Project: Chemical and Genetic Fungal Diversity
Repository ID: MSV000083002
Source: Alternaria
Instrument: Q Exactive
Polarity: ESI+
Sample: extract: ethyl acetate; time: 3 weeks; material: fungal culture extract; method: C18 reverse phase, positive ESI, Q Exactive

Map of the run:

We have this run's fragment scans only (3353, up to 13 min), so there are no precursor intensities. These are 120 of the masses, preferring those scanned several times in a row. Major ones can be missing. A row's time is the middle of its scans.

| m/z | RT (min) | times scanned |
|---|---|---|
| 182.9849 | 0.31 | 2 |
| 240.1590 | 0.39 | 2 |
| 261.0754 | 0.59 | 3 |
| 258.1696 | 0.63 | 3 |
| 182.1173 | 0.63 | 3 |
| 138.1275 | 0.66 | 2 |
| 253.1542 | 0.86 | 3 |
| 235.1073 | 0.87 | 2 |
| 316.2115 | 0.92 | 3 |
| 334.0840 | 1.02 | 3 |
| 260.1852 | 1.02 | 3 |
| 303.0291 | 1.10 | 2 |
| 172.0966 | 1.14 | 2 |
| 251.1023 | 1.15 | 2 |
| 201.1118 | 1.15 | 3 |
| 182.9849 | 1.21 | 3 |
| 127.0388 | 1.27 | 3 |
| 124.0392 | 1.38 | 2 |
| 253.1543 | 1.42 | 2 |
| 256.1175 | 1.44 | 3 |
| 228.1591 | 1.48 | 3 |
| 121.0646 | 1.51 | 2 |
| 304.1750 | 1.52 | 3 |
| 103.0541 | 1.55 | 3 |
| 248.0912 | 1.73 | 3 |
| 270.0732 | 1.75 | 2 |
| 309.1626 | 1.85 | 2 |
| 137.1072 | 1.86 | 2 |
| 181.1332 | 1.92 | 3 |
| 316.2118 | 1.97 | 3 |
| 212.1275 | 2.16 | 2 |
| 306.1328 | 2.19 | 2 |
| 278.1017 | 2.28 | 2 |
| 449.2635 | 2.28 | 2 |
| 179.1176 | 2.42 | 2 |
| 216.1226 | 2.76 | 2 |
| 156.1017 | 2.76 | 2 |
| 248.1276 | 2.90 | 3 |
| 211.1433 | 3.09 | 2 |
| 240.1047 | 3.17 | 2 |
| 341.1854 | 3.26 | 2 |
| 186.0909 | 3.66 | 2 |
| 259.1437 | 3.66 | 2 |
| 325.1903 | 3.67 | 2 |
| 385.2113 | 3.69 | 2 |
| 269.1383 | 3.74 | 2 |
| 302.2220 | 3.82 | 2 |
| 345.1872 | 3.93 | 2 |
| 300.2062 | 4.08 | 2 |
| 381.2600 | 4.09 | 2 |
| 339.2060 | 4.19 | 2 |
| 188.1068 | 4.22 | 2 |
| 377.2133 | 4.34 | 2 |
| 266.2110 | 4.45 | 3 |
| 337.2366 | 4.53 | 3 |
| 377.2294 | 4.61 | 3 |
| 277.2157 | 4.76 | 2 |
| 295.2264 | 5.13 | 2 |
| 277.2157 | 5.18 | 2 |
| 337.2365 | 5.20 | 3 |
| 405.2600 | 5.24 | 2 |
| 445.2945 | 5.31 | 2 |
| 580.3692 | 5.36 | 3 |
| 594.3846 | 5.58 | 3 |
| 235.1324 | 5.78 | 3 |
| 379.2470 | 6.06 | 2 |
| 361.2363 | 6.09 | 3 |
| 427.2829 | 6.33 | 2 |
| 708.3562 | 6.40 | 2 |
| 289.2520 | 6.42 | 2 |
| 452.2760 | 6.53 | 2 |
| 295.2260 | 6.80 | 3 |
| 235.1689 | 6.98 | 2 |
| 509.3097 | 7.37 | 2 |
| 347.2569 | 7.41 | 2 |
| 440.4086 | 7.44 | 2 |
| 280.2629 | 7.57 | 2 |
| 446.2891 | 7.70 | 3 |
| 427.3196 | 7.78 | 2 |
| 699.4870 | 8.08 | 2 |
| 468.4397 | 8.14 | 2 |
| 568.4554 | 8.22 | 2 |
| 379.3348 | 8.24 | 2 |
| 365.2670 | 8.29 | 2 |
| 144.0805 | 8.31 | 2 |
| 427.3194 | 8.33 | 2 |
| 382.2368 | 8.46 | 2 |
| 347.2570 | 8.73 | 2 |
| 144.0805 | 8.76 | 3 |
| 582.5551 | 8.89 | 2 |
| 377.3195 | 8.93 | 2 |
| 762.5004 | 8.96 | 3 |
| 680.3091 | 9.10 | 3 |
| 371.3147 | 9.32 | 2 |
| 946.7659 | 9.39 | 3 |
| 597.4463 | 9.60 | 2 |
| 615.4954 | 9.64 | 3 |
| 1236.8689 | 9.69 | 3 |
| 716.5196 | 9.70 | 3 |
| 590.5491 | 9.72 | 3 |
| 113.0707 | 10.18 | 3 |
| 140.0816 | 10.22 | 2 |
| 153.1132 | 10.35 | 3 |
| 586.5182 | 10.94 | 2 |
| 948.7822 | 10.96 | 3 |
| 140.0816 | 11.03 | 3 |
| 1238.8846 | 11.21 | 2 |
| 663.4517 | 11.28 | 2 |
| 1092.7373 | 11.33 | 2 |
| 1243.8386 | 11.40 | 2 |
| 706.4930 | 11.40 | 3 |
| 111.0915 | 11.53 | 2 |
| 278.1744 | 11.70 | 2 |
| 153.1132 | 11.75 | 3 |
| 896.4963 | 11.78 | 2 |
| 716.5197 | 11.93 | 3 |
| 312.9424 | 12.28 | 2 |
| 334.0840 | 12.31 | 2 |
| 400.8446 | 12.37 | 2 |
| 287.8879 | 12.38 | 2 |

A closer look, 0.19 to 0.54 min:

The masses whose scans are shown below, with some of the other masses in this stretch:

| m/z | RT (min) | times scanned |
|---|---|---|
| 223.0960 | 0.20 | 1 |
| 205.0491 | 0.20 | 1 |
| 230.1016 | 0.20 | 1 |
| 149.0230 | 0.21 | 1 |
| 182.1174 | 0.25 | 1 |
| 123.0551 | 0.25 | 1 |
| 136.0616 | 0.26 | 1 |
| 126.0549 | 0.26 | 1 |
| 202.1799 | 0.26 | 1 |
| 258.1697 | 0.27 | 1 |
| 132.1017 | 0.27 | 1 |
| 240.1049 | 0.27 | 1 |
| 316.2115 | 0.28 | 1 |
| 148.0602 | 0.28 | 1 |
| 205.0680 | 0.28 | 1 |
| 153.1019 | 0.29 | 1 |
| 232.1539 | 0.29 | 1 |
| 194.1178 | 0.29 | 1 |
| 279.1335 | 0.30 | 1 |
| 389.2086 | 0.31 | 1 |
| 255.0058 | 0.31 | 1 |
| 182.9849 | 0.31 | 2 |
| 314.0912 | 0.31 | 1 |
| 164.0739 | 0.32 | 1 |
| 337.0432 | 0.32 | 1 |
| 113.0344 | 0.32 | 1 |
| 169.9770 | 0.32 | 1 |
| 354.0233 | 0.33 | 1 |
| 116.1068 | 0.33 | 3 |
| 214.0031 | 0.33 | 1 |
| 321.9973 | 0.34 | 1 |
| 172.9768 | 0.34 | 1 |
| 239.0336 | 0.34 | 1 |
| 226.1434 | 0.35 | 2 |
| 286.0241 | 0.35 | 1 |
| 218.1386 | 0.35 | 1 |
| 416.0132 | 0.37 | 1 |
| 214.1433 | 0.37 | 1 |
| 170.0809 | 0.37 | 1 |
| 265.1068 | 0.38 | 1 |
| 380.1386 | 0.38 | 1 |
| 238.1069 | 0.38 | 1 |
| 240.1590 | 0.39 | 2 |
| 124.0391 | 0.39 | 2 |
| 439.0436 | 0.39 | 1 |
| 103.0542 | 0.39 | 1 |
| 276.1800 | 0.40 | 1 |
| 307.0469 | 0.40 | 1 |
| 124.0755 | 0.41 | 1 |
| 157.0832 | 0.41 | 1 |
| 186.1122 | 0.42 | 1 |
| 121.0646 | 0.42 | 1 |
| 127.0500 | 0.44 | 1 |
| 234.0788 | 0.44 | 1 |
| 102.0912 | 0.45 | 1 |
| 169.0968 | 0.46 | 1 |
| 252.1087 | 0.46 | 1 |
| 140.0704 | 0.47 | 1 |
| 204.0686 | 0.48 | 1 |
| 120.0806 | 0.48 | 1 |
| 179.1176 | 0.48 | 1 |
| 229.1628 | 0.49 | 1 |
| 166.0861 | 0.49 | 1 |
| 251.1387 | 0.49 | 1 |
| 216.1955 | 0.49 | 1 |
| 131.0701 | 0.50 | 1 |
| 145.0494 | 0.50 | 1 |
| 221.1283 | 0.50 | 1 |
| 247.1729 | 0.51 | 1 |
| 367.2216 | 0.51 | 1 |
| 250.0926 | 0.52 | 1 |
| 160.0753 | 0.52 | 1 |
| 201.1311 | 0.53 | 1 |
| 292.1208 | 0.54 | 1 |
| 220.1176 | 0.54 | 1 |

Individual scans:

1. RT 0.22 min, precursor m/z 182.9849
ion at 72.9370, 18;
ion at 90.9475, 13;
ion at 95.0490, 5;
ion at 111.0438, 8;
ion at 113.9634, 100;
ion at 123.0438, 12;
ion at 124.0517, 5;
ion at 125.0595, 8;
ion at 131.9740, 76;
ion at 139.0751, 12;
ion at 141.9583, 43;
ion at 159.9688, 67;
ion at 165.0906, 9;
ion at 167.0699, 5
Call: Probably not a sample metabolite as such: iron adduct ion, FeC5H7N2O2+. A better scan would help confirm this.

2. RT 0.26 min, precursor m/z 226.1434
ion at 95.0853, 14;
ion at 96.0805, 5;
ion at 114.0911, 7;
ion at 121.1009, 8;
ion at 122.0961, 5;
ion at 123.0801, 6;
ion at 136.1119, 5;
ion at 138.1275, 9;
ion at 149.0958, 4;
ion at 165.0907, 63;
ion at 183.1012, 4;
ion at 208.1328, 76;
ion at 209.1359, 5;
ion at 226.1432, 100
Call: Composition C12H20NO3+; not identified further.
Peak formulas, by exact mass:
95.0853 C7H11+
96.0805 C6H10N+
114.0911 C6H12NO+
121.1009 C9H13+
122.0961 C8H12N+
123.0801 C8H11O+
136.1119 C9H14N+
138.1275 C9H16N+
149.0958 C10H13O+
165.0907 C10H13O2+
183.1012 C10H15O3+
208.1328 C12H18NO2+
226.1432 precursor

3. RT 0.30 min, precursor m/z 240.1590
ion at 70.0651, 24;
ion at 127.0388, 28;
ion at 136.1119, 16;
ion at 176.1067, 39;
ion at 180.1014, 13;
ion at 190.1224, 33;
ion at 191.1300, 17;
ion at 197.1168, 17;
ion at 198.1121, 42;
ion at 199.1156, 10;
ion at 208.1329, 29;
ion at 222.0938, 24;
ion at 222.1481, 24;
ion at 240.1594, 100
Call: Composition C13H22NO3+; not identified further.
Peak formulas, by exact mass:
70.0651 C4H8N+
127.0388 C6H7O3+
136.1119 C9H14N+
176.1067 C11H14NO+
180.1014 C10H14NO2+
190.1224 C12H16NO+
191.1300 C12H17NO+•
197.1168 C11H17O3+
198.1121 C10H16NO3+
208.1329 C12H18NO2+
222.1481 C13H20NO2+
240.1594 precursor

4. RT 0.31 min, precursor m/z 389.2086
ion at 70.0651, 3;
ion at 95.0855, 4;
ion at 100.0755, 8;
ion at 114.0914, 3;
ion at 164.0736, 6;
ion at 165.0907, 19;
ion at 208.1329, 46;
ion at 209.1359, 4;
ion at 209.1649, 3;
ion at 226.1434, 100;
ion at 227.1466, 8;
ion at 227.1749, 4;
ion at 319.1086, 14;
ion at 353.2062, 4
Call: Low-mass fragments fit 100.0755 C5H10NO+. Formula candidates: C18H33N2O5S+ 0.09.

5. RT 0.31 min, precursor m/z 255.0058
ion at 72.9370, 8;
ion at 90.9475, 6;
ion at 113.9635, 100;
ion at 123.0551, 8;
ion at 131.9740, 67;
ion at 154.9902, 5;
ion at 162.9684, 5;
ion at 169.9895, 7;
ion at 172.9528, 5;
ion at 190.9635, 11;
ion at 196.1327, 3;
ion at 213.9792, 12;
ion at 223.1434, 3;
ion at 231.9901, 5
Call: Likely inorganic or metal-containing ion.

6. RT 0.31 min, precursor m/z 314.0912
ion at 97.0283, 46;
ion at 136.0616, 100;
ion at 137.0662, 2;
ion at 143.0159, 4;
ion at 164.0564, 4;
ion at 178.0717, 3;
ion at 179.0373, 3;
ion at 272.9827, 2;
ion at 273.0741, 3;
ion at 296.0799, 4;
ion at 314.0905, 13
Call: Level 3: C11H15N5O4S | [M+H]+ | 5'-Deoxy-5'-(methylsulfinyl)adenosine or isomer | CS(=O)CC1OC(n2cnc3c(N)ncnc32)C(O)C1O.
Peak formulas, by exact mass:
97.0283 C5H5O2+
136.0616 C5H6N5+
143.0159 C6H7O2S+
164.0564 C6H6N5O+
178.0717 C7H8N5O+
314.0905 precursor

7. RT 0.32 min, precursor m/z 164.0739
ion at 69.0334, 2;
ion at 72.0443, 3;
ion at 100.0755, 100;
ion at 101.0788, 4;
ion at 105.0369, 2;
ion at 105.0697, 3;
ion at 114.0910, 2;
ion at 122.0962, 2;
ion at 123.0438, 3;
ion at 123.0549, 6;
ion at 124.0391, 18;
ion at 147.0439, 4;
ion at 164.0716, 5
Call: Tentative composition C6H14NO2S+.
Peak formulas, by exact mass:
100.0755 C5H10NO+

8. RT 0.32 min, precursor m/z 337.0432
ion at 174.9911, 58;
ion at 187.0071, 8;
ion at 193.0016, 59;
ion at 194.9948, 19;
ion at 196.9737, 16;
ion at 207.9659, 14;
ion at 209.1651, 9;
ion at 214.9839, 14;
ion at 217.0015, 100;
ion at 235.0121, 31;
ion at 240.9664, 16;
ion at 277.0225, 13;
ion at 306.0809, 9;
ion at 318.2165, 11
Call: Mass differences fit C2H4O2 to 277.0225, C6H10O5 to 174.9911.

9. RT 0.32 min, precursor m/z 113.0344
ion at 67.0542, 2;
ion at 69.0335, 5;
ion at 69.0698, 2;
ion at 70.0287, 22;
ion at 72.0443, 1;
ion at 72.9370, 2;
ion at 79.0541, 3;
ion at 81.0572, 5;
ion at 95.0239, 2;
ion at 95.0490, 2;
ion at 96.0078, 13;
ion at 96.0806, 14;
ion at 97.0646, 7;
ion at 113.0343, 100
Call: Ion C4H5N2O2+, likely [M+H]+ of C4H4N2O2; structure open.

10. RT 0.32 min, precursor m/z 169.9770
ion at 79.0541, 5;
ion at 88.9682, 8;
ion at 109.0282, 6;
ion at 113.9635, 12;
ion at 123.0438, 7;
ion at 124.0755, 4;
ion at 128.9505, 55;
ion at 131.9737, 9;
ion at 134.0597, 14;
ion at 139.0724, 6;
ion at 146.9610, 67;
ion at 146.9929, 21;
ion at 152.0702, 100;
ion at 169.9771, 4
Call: Probably not a sample metabolite as such: iron adduct ion, FeC4H6N2O2+.

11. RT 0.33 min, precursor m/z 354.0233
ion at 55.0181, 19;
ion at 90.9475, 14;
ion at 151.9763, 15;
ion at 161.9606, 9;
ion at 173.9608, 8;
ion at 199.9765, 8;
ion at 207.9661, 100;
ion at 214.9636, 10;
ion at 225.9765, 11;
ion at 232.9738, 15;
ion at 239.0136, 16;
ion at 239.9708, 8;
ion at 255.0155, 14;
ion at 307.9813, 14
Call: Likely inorganic or metal-containing ion.

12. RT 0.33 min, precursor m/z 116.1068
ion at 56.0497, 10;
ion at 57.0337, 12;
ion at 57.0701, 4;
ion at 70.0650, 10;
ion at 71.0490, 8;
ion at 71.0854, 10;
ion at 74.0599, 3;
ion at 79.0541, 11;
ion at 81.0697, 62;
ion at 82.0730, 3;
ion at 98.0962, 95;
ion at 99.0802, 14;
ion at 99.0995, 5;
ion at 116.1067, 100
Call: Composition C6H14NO+; not identified further.
Peak formulas, by exact mass:
56.0497 C3H6N+
57.0337 C3H5O+
57.0701 C4H9+
70.0650 C4H8N+
71.0490 C4H7O+
71.0854 C5H11+
81.0697 C6H9+
98.0962 C6H12N+
99.0802 C6H11O+
116.1067 precursor

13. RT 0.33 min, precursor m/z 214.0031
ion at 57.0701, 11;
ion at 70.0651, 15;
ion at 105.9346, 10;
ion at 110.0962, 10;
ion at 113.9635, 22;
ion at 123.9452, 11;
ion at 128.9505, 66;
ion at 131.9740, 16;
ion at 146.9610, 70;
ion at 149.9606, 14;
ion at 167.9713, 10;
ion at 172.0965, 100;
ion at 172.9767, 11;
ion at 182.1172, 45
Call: Probably not a sample metabolite as such: iron adduct ion, FeC6H10N2O3+.

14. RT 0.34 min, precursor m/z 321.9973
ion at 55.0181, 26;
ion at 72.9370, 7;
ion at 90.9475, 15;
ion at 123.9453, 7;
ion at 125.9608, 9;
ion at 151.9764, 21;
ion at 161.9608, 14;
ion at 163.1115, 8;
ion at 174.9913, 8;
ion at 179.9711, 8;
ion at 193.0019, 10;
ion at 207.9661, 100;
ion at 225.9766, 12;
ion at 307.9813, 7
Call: Probably not a sample metabolite as such: iron adduct ion, FeC9H14O9+.

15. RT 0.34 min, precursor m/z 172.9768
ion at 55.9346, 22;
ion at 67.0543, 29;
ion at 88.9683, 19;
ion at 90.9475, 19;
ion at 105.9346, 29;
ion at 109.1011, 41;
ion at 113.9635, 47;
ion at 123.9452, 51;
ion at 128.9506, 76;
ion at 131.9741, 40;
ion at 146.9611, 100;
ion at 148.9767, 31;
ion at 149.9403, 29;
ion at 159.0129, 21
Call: Likely inorganic or metal-containing ion.

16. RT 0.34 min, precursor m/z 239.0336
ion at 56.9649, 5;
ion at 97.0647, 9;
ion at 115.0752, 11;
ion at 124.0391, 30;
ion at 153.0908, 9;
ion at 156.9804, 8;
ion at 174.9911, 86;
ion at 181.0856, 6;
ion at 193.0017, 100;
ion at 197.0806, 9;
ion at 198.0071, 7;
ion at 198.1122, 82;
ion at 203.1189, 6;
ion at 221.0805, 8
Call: Likely metal adduct ion.

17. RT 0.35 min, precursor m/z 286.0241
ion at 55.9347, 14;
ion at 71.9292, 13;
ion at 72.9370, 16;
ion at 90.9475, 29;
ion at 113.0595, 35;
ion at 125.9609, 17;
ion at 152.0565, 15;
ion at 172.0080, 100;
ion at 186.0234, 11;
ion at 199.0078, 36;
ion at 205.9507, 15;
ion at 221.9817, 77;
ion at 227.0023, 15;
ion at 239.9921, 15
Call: Likely inorganic or metal-containing ion.

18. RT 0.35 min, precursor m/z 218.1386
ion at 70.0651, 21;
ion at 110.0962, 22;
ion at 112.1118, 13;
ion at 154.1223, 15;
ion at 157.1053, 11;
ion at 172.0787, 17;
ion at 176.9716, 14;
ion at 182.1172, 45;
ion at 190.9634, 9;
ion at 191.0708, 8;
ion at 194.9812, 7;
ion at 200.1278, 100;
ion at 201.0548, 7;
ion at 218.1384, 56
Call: Composition C10H20NO4+; not identified further.
Peak formulas, by exact mass:
70.0651 C4H8N+
110.0962 C7H12N+
112.1118 C7H14N+
154.1223 C9H16NO+
182.1172 C10H16NO2+
200.1278 C10H18NO3+
218.1384 precursor

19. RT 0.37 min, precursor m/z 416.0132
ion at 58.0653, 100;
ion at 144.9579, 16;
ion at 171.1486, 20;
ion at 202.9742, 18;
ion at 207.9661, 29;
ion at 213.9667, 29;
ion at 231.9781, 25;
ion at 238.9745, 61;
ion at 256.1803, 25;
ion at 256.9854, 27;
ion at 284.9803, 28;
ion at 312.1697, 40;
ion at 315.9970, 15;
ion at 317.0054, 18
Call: Likely inorganic or metal-containing ion.

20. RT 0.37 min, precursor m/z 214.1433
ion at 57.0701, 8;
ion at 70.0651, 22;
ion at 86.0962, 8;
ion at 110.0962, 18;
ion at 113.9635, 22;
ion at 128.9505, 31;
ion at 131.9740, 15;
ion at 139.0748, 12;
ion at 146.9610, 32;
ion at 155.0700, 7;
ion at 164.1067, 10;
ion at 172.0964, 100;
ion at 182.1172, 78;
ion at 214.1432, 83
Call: Composition C11H20NO3+; not identified further.
Peak formulas, by exact mass:
57.0701 C4H9+
70.0651 C4H8N+
86.0962 C5H12N+
110.0962 C7H12N+
139.0748 C8H11O2+
155.0700 C8H11O3+
164.1067 C10H14NO+
172.0964 C8H14NO3+
182.1172 C10H16NO2+
214.1432 precursor

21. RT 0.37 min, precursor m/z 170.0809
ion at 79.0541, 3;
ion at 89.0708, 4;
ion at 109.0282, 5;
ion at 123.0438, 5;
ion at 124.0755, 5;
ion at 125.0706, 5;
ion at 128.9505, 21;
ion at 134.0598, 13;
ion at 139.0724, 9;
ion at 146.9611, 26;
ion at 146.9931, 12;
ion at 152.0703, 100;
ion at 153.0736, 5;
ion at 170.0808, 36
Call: Ion C8H12NO3+, likely [M+H]+ of C8H11NO3; structure open.
Peak formulas, by exact mass:
109.0282 C6H5O2+
123.0438 C7H7O2+
124.0755 C7H10NO+
134.0598 C8H8NO+
152.0703 C8H10NO2+
170.0808 precursor
Structure candidates for C8H11NO3 [M+H]+, most likely first:
Norepinephrine, NCC(O)c1ccc(O)c(O)c1 0.35
pyridoxine, Cc1ncc(CO)c(CO)c1O 0.05
other 0.60

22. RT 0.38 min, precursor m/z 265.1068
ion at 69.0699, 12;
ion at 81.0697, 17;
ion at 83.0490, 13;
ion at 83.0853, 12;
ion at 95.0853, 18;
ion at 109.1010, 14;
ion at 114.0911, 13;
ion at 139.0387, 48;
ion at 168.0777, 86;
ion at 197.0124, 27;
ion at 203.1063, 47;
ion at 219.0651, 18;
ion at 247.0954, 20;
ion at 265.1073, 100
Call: Composition C14H17O5+; not identified further.
Peak formulas, by exact mass:
69.0699 C5H9+
81.0697 C6H9+
83.0490 C5H7O+
83.0853 C6H11+
95.0853 C7H11+
109.1010 C8H13+
139.0387 C7H7O3+
168.0777 C9H12O3+•
203.1063 C13H15O2+
219.0651 C12H11O4+
247.0954 C14H15O4+
265.1073 precursor

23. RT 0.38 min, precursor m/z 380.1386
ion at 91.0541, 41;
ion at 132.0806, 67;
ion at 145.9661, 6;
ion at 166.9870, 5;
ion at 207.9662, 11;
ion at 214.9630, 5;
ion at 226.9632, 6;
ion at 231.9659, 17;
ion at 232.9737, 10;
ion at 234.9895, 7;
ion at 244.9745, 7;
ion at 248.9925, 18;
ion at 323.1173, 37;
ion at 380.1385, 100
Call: Likely Benzomalvin B, CN1C(=O)c2ccccc2-n2c(nc3ccccc3c2=O)C1=Cc1ccccc1 (C24H17N3O2, [M+H]+). Likely class: Pyrimidodiazepines.
Peak formulas, by exact mass:
91.0541 C7H7+ benzyl/tropylium
132.0806 C9H10N+
323.1173 C22H15N2O+
380.1385 precursor
Structure candidates for C24H17N3O2 [M+H]+, most likely first:
Benzomalvin B, CN1C(=O)c2ccccc2-n2c(nc3ccccc3c2=O)C1=Cc1ccccc1 0.85
other 0.15

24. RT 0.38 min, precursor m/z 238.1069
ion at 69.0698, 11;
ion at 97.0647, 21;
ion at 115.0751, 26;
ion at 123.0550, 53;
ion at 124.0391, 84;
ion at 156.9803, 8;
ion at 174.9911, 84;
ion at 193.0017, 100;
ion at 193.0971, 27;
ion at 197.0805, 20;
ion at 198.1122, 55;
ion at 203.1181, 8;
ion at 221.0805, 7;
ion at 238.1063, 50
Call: Tentative composition C12H16NO4+. A better scan would help confirm this.

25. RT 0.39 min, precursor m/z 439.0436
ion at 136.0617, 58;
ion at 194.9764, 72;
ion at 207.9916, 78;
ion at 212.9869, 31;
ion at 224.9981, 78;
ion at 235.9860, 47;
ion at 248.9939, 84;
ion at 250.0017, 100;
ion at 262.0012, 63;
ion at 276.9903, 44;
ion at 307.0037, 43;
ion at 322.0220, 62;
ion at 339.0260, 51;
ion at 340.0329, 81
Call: Mass differences fit C6H10O5 to 276.9903. Low-mass fragments fit 136.0617 C5H6N5+. Possible markers: 136.0617 (protonated adenine).

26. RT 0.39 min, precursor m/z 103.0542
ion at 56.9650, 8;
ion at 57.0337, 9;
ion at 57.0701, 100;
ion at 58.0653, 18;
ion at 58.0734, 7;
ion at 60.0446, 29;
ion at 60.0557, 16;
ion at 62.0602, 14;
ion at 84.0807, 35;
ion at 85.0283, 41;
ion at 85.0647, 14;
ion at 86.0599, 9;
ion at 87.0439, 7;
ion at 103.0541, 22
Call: No confident match or formula.

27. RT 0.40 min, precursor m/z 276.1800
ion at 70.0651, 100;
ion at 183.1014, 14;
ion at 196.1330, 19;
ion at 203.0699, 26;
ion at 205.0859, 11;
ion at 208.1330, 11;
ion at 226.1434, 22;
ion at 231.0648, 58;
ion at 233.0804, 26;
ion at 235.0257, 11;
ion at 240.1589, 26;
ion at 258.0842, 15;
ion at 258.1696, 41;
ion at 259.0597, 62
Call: Ion C13H26NO5+, likely [M+H]+ of C13H25NO5; structure open.
Peak formulas, by exact mass:
70.0651 C4H8N+
183.1014 C10H15O3+
196.1330 C11H18NO2+
208.1330 C12H18NO2+
226.1434 C12H20NO3+
240.1589 C13H22NO3+
258.1696 C13H24NO4+

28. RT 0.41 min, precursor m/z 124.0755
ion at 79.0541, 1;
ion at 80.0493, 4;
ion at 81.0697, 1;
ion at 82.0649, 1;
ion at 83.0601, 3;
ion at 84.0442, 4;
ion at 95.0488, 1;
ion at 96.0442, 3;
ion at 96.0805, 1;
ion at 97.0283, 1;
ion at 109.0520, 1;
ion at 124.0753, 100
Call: Composition C7H10NO+; not identified further.
Peak formulas, by exact mass:
79.0541 C6H7+
80.0493 C5H6N+
81.0697 C6H9+
82.0649 C5H8N+
84.0442 C4H6NO+
95.0488 C6H7O+
96.0442 C5H6NO+
96.0805 C6H10N+
109.0520 C6H7NO+•
124.0753 precursor

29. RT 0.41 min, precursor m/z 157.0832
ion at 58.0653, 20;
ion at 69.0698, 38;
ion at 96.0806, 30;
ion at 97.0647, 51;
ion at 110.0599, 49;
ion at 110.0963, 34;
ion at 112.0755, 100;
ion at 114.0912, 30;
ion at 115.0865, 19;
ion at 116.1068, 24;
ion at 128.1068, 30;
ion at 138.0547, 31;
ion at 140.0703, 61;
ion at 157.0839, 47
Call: Tentative composition C4H9N6O+. A better scan would help confirm this.

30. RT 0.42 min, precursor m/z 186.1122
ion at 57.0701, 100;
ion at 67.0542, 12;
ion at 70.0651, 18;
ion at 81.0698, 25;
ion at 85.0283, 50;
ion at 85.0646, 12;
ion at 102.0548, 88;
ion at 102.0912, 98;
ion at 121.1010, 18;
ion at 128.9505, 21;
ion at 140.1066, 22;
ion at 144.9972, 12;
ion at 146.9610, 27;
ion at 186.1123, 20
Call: Composition C9H16NO3+; not identified further.
Peak formulas, by exact mass:
57.0701 C4H9+
67.0542 C5H7+
70.0651 C4H8N+
81.0698 C6H9+
85.0283 C4H5O2+
85.0646 C5H9O+
102.0548 C4H8NO2+
102.0912 C5H12NO+
140.1066 C8H14NO+
186.1123 precursor

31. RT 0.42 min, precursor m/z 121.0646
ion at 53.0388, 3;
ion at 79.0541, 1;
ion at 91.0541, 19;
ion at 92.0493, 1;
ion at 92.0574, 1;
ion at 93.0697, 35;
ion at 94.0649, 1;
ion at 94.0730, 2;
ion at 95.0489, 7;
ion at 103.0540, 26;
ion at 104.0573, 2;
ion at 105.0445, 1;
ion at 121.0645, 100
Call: Composition C8H9O+; not identified further.
Peak formulas, by exact mass:
53.0388 C4H5+
91.0541 C7H7+
93.0697 C7H9+
95.0489 C6H7O+
103.0540 C8H7+
121.0645 precursor

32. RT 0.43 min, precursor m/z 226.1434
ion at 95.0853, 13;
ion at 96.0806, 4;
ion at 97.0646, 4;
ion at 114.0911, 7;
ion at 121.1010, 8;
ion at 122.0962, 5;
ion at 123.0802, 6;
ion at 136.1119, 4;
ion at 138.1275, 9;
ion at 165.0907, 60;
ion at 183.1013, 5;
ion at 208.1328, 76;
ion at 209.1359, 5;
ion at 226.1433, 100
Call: Composition C12H20NO3+; not identified further.
Peak formulas, by exact mass:
95.0853 C7H11+
96.0806 C6H10N+
97.0646 C6H9O+
114.0911 C6H12NO+
121.1010 C9H13+
122.0962 C8H12N+
123.0802 C8H11O+
136.1119 C9H14N+
138.1275 C9H16N+
165.0907 C10H13O2+
183.1013 C10H15O3+
208.1328 C12H18NO2+
226.1433 precursor

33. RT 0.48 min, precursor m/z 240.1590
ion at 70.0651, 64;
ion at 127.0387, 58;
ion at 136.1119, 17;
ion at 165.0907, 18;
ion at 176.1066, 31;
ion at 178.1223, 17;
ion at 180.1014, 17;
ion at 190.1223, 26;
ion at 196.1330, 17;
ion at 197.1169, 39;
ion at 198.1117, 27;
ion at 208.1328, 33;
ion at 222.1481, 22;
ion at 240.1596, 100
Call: Composition C13H22NO3+; not identified further.
Peak formulas, by exact mass:
70.0651 C4H8N+
127.0387 C6H7O3+
136.1119 C9H14N+
165.0907 C10H13O2+
176.1066 C11H14NO+
178.1223 C11H16NO+
180.1014 C10H14NO2+
190.1223 C12H16NO+
196.1330 C11H18NO2+
197.1169 C11H17O3+
198.1117 C10H16NO3+
208.1328 C12H18NO2+
222.1481 C13H20NO2+
240.1596 precursor

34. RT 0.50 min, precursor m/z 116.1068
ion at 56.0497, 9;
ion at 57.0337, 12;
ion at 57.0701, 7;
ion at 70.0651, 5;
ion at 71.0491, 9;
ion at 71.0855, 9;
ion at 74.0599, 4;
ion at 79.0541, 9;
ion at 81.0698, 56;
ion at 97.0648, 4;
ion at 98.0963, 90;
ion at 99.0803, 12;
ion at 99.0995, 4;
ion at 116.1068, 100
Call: Composition C6H14NO+; not identified further.
Peak formulas, by exact mass:
56.0497 C3H6N+
57.0337 C3H5O+
57.0701 C4H9+
70.0651 C4H8N+
71.0491 C4H7O+
71.0855 C5H11+
81.0698 C6H9+
98.0963 C6H12N+
99.0803 C6H11O+
116.1068 precursor

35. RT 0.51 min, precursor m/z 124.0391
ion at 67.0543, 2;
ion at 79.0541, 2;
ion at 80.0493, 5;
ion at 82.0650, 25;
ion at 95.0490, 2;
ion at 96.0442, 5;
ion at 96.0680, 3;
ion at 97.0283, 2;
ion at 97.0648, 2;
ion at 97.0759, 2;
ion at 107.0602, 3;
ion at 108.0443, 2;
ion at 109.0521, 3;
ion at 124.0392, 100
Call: Tentative composition C6H6NO2+.

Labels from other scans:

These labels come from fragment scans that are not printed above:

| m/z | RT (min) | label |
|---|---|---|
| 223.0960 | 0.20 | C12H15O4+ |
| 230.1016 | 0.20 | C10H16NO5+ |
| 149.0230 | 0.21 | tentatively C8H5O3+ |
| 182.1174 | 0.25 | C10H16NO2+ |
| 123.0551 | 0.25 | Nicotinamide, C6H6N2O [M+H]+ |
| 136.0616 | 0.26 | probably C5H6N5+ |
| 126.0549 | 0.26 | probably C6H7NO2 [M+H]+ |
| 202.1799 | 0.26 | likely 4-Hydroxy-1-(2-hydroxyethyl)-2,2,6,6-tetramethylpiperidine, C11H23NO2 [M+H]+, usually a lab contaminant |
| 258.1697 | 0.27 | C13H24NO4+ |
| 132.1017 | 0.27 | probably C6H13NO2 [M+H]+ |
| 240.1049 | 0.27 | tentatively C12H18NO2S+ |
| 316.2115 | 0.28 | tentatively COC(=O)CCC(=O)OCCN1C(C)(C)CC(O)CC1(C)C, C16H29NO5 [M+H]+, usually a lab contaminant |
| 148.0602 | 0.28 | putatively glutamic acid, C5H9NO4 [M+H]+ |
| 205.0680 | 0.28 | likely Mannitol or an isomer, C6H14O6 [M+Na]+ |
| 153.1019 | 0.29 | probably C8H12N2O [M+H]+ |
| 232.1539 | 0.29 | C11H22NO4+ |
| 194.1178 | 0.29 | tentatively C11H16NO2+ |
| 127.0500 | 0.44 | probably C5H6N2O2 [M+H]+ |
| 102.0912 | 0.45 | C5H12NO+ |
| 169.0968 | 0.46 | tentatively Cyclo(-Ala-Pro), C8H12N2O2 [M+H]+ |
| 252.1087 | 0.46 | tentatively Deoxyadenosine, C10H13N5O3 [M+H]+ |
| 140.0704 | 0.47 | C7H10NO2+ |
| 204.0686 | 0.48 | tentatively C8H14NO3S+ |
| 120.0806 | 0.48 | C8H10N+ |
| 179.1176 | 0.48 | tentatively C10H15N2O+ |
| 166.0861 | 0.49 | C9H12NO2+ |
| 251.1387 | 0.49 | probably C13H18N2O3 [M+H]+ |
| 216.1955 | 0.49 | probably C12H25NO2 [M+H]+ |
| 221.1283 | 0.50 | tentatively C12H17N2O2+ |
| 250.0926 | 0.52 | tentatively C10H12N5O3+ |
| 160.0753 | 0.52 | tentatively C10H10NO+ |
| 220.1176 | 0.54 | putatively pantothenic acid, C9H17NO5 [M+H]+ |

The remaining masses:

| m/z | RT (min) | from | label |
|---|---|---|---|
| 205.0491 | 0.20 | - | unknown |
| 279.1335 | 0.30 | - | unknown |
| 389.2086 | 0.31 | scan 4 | unknown |
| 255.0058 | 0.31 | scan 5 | probably an inorganic or metal-containing ion |
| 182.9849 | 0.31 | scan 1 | probably an iron adduct ion |
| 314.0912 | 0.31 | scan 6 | tentatively 5'-Deoxy-5'-(methylsulfinyl)adenosine or an isomer, C11H15N5O4S [M+H]+ |
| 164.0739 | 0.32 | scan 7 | tentatively C6H14NO2S+ |
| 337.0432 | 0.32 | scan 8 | unknown |
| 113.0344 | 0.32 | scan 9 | probably C4H4N2O2 [M+H]+ |
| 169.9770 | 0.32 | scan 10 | probably an iron adduct ion |
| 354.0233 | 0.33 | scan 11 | probably an inorganic or metal-containing ion |
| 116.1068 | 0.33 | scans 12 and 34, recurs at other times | C6H14NO+ (perhaps background, or a peak's tail) |
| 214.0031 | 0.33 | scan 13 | probably an iron adduct ion |
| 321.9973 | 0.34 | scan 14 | probably an iron adduct ion |
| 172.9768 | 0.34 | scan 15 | probably an inorganic or metal-containing ion |
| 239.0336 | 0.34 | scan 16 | probably a metal adduct ion |
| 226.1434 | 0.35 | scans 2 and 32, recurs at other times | C12H20NO3+ (perhaps background, or a peak's tail) |
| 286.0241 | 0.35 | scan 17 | probably an inorganic or metal-containing ion |
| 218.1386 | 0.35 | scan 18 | C10H20NO4+ |
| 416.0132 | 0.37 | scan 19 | probably an inorganic or metal-containing ion |
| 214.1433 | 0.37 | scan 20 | C11H20NO3+ |
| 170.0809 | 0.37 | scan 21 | probably C8H11NO3 [M+H]+ |
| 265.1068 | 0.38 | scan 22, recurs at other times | C14H17O5+ (perhaps background, or a peak's tail) |
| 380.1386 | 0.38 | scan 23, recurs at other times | likely Benzomalvin B, C24H17N3O2 [M+H]+ (perhaps background, or a peak's tail) |
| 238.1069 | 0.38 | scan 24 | tentatively C12H16NO4+ |
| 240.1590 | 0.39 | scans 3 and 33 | C13H22NO3+ |
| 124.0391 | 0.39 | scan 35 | tentatively C6H6NO2+ |
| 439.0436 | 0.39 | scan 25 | unknown |
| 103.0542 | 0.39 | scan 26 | unknown |
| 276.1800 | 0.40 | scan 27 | probably C13H25NO5 [M+H]+ |
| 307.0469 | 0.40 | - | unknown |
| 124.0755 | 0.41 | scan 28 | C7H10NO+ |
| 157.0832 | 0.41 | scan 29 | tentatively C4H9N6O+ |
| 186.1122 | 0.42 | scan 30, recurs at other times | C9H16NO3+ (perhaps background, or a peak's tail) |
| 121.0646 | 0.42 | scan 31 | C8H9O+ |
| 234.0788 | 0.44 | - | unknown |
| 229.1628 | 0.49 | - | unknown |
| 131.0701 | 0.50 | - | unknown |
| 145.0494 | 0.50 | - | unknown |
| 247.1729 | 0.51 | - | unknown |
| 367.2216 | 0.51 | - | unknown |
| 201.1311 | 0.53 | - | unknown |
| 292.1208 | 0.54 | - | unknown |